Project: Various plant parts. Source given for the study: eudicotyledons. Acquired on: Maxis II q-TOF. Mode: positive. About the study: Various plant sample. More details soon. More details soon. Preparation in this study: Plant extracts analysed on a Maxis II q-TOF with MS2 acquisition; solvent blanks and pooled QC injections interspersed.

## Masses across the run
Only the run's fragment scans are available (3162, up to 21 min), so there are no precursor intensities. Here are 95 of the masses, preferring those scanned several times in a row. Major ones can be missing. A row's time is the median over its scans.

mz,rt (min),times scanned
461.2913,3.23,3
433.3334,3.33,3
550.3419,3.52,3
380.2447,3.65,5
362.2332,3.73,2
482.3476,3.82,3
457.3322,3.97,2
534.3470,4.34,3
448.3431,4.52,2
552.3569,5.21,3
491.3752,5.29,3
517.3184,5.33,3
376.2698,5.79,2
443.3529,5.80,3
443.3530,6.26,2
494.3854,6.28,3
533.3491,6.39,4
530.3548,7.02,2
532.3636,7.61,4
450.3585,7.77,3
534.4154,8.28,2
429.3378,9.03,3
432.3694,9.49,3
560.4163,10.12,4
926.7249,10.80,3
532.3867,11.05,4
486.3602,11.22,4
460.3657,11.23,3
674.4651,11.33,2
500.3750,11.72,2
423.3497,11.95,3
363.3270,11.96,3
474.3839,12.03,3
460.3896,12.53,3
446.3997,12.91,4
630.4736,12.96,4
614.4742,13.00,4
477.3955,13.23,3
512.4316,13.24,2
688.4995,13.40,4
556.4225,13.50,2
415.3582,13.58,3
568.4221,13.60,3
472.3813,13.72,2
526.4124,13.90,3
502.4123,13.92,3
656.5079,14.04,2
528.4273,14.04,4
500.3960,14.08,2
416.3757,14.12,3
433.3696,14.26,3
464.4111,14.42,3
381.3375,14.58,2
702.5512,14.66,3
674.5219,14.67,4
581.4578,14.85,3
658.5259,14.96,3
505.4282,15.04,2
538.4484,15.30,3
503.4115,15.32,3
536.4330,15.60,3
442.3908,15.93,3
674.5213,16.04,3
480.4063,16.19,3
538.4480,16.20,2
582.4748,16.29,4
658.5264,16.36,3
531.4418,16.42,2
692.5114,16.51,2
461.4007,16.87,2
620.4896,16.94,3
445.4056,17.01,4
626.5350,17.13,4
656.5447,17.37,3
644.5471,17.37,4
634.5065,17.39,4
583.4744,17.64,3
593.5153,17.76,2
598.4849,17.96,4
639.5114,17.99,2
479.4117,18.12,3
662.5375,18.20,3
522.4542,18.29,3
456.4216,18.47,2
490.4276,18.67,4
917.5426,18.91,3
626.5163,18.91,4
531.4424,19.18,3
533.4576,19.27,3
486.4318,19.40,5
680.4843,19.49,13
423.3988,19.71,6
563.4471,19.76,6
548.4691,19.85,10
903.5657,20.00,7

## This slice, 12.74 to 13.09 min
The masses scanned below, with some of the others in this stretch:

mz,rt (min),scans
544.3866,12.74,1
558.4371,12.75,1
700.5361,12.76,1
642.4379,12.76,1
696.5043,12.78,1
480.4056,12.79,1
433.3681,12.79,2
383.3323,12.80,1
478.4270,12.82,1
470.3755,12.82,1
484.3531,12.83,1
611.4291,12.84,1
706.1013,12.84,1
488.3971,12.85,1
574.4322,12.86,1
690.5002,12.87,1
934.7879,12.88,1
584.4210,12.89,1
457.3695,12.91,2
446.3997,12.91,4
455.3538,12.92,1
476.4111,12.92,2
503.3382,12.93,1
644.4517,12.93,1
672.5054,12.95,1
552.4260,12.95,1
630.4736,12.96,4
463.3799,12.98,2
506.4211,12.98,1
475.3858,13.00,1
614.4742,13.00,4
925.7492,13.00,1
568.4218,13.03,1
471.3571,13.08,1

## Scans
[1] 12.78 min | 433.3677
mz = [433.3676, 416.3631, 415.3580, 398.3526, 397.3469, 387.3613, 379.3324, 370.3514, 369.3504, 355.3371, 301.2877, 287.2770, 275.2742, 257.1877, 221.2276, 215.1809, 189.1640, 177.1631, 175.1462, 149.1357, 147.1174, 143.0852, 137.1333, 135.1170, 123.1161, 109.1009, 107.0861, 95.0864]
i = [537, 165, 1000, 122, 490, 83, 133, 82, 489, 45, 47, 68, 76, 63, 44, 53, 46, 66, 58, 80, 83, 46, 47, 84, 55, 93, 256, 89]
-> Precursor loses H2O to 415.3580, 2 H2O to 397.3469, CH2O2 + H2O to 369.3504. Ion C28H49O3+, likely [M+H]+ of C28H48O3; structure open. Estimated probability 0.72.

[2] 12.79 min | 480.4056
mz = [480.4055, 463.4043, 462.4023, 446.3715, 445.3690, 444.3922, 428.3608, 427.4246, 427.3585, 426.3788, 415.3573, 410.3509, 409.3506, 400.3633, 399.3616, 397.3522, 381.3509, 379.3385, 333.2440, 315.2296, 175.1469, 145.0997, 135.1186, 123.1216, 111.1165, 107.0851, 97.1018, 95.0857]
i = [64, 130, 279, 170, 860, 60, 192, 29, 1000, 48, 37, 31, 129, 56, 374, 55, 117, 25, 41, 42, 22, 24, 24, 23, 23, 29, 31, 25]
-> The ion is C29H54NO4+. Estimated probability 0.93.

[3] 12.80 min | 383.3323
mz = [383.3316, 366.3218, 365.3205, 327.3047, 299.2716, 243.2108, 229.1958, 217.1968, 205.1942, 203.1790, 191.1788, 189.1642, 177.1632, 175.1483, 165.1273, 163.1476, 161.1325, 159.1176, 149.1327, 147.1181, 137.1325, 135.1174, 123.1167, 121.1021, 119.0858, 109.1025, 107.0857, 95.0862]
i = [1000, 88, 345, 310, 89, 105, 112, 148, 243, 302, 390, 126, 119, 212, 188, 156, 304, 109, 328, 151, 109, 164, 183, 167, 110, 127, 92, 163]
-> The ion is C27H43O+. Estimated probability 0.99.

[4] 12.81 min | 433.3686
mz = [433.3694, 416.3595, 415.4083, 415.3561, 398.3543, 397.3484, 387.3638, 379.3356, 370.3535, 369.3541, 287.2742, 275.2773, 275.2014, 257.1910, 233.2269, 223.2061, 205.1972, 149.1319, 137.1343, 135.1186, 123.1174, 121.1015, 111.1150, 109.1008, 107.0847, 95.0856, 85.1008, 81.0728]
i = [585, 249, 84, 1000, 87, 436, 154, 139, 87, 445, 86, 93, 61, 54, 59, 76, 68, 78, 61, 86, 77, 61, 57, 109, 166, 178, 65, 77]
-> Precursor loses 2 H2O to 397.3484, CH2O2 to 387.3638, 3 H2O to 379.3356, CH2O2 + H2O to 369.3541. Ion C28H49O3+, likely [M+H]+ of C28H48O3; structure open. A better scan would help confirm this. Estimated probability 0.72.

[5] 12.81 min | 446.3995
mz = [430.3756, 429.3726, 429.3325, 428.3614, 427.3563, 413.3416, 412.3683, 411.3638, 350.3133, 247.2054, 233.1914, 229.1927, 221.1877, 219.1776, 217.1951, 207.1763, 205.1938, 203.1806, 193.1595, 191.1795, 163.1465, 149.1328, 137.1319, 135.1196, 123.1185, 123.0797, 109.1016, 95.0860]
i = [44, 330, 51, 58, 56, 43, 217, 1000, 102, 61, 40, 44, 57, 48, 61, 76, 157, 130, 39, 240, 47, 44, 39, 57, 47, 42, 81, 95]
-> Ion C29H52NO2+, likely [M+NH4]+ of C29H48O2; structure open. Estimated probability 0.97.

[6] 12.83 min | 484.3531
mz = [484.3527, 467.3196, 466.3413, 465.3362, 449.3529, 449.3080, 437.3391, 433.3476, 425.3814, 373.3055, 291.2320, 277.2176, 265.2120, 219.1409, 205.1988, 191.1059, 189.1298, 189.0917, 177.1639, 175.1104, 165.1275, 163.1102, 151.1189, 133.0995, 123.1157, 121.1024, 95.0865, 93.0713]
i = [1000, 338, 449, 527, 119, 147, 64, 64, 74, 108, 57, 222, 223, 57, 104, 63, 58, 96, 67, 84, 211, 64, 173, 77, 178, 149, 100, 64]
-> Precursor loses H2O to 466.3413. Low-mass fragments fit 95.0865 C7H11+, 93.0713 C7H9+. Formula: undetermined. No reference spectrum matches.

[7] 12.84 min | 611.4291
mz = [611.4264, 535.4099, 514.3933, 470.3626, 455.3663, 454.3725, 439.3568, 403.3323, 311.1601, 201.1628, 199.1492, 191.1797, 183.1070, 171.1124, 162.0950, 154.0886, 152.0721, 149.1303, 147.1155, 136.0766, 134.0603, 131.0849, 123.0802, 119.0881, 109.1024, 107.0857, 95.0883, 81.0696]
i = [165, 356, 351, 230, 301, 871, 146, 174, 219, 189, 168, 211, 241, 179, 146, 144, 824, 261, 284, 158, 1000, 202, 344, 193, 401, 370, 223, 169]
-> Low-mass fragments fit 152.0721 C8H10NO2+, 136.0766 C8H10NO+, 109.1024 C8H13+, 107.0857 C8H11+, 81.0696 C6H9+. Commonly read as 136.0766 (tyrosine immonium), though other structures fit. Formula: undetermined. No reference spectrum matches.

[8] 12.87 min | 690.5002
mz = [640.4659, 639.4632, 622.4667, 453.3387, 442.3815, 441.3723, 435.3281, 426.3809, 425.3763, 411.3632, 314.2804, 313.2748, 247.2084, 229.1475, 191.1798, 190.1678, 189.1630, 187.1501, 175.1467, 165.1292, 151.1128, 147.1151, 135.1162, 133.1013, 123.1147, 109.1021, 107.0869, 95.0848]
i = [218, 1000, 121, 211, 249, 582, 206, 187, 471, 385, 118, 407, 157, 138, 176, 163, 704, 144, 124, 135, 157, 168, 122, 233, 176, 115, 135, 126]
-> Low-mass fragments fit 165.1292 C11H17O+, 151.1128 C10H15O+, 109.1021 C8H13+, 107.0869 C8H11+. Formula: undetermined. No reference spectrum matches.

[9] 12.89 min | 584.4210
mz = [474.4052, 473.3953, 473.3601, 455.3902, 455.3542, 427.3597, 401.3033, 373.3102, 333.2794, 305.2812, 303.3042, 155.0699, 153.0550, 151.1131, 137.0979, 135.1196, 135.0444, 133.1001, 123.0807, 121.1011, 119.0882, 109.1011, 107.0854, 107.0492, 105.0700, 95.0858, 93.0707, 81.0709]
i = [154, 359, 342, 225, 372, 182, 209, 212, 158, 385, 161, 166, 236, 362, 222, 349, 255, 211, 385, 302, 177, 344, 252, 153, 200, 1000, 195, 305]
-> Low-mass fragments fit 151.1131 C10H15O+, 109.1011 C8H13+, 107.0854 C8H11+, 95.0858 C7H11+, 81.0709 C6H9+. Formula: undetermined. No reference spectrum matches.

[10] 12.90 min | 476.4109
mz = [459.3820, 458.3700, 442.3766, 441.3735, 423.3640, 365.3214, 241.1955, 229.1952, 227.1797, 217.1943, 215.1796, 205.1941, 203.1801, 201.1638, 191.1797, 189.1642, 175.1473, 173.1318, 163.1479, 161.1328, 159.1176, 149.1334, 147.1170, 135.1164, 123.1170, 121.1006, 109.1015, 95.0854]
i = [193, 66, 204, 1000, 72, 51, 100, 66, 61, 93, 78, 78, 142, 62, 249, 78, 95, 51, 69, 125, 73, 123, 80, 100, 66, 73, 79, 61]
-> The ion is C30H54NO3+. Estimated probability 1.00.

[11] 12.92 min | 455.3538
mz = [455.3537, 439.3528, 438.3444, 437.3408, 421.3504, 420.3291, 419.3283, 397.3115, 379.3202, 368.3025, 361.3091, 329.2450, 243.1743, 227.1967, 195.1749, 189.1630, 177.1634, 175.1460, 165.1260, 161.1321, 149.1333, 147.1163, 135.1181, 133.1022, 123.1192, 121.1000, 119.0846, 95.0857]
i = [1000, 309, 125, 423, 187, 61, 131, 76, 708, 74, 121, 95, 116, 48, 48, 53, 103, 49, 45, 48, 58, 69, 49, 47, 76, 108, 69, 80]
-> The ion is C30H47O3+. Estimated probability 0.95.

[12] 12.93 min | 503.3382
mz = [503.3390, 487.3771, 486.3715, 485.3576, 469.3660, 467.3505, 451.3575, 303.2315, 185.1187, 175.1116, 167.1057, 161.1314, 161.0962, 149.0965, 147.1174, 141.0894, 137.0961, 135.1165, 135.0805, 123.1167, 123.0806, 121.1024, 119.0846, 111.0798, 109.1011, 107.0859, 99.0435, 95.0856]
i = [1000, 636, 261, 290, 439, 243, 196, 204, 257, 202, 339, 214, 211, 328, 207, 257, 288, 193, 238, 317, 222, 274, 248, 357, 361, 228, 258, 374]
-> Tentative composition C30H47O6+. Estimated probability 0.57.

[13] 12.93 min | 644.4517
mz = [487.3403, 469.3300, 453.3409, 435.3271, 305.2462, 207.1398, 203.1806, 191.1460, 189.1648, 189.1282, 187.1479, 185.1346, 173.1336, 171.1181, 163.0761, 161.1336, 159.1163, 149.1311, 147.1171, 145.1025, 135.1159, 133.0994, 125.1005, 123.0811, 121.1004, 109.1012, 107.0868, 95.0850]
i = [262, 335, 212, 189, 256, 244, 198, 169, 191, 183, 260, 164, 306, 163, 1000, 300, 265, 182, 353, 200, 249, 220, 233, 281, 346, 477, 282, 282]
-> Tentative composition C38H62NO7+. A better scan would help confirm this. Estimated probability 0.68.

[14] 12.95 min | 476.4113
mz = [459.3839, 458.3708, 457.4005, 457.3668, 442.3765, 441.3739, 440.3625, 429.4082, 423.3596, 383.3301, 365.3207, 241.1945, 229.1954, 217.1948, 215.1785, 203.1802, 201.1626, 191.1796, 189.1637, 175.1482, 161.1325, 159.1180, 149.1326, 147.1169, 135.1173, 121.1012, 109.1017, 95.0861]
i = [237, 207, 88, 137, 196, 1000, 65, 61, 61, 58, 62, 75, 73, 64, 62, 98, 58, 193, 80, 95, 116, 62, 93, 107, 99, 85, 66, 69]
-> Ion C30H54NO3+, likely [M+NH4]+ of C30H50O3; structure open. Estimated probability 0.98.

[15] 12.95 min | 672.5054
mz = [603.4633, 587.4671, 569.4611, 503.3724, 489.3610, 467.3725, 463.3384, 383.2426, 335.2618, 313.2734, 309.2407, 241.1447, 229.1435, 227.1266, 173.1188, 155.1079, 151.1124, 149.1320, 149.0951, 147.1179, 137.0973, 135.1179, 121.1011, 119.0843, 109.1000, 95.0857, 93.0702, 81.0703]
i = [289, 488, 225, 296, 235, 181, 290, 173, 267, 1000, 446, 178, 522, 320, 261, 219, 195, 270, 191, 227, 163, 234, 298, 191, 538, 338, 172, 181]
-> Low-mass fragments fit 173.1188 C9H17O3+, 155.1079 C9H15O2+, 95.0857 C7H11+, 93.0702 C7H9+, 81.0703 C6H9+. Formula: undetermined. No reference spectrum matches.

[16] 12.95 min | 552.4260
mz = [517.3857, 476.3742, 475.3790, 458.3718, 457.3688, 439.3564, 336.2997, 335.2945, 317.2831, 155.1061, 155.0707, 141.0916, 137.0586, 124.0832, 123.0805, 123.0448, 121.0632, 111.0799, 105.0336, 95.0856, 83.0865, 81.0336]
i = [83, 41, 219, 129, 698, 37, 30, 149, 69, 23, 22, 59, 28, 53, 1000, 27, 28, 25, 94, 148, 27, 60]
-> Ion C32H58NO6+, likely [M+NH4]+ of C32H54O6; structure open. Estimated probability 0.84.

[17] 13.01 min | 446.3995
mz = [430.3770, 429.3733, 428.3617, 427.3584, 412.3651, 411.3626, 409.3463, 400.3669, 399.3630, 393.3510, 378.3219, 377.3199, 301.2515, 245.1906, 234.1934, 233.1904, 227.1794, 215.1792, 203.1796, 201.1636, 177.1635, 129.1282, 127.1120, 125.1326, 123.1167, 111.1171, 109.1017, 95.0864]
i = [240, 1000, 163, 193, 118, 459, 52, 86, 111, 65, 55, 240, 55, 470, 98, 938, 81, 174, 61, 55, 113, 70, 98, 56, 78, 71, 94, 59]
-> The ion is C29H52NO2+. Estimated probability 0.97. Class: Steroids and steroid derivatives.

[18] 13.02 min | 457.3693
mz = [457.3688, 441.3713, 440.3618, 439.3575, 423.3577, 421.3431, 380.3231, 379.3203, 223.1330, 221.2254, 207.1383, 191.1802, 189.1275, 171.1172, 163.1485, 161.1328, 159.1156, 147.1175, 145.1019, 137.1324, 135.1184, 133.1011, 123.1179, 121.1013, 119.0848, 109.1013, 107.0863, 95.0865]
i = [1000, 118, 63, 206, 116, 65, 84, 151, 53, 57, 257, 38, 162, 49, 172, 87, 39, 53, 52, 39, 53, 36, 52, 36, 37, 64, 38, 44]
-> The ion is C30H49O3+. Estimated probability 0.99.

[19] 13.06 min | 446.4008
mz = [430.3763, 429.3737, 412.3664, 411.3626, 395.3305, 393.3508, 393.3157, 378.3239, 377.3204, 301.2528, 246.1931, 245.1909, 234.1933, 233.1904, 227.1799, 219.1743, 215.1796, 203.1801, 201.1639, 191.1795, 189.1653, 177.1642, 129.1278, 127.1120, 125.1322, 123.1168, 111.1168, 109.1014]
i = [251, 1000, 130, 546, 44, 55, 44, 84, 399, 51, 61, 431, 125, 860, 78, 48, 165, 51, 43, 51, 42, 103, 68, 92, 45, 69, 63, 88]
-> The ion is C29H52NO2+. Estimated probability 0.97. Class: Steroids and steroid derivatives.

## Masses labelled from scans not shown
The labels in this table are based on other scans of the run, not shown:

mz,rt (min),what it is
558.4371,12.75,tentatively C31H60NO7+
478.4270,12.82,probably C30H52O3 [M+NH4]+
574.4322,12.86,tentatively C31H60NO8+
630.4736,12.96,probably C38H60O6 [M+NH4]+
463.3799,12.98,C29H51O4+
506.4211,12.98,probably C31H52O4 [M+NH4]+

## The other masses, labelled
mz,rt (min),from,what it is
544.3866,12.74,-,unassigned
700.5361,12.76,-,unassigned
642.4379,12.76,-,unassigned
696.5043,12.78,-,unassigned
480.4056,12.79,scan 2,C29H54NO4+
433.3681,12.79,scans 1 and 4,probably C28H48O3 [M+H]+
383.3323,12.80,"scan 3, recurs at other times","C27H43O+ (perhaps background, or a peak's tail)"
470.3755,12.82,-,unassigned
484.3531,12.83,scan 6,unassigned
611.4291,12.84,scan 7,unassigned
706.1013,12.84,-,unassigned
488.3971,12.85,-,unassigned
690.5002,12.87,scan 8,unassigned
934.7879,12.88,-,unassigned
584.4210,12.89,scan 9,unassigned
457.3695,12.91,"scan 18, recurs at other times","C30H49O3+ (perhaps background, or a peak's tail)"
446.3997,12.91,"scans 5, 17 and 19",probably C29H48O2 [M+NH4]+
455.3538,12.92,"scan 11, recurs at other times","C30H47O3+ (perhaps background, or a peak's tail)"
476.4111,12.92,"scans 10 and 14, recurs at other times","probably C30H50O3 [M+NH4]+ (perhaps background, or a peak's tail)"
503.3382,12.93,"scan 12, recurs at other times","tentatively C30H47O6+ (perhaps background, or a peak's tail)"
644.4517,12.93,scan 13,tentatively C38H62NO7+
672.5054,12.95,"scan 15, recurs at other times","unassigned (perhaps background, or a peak's tail)"
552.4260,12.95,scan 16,probably C32H54O6 [M+NH4]+
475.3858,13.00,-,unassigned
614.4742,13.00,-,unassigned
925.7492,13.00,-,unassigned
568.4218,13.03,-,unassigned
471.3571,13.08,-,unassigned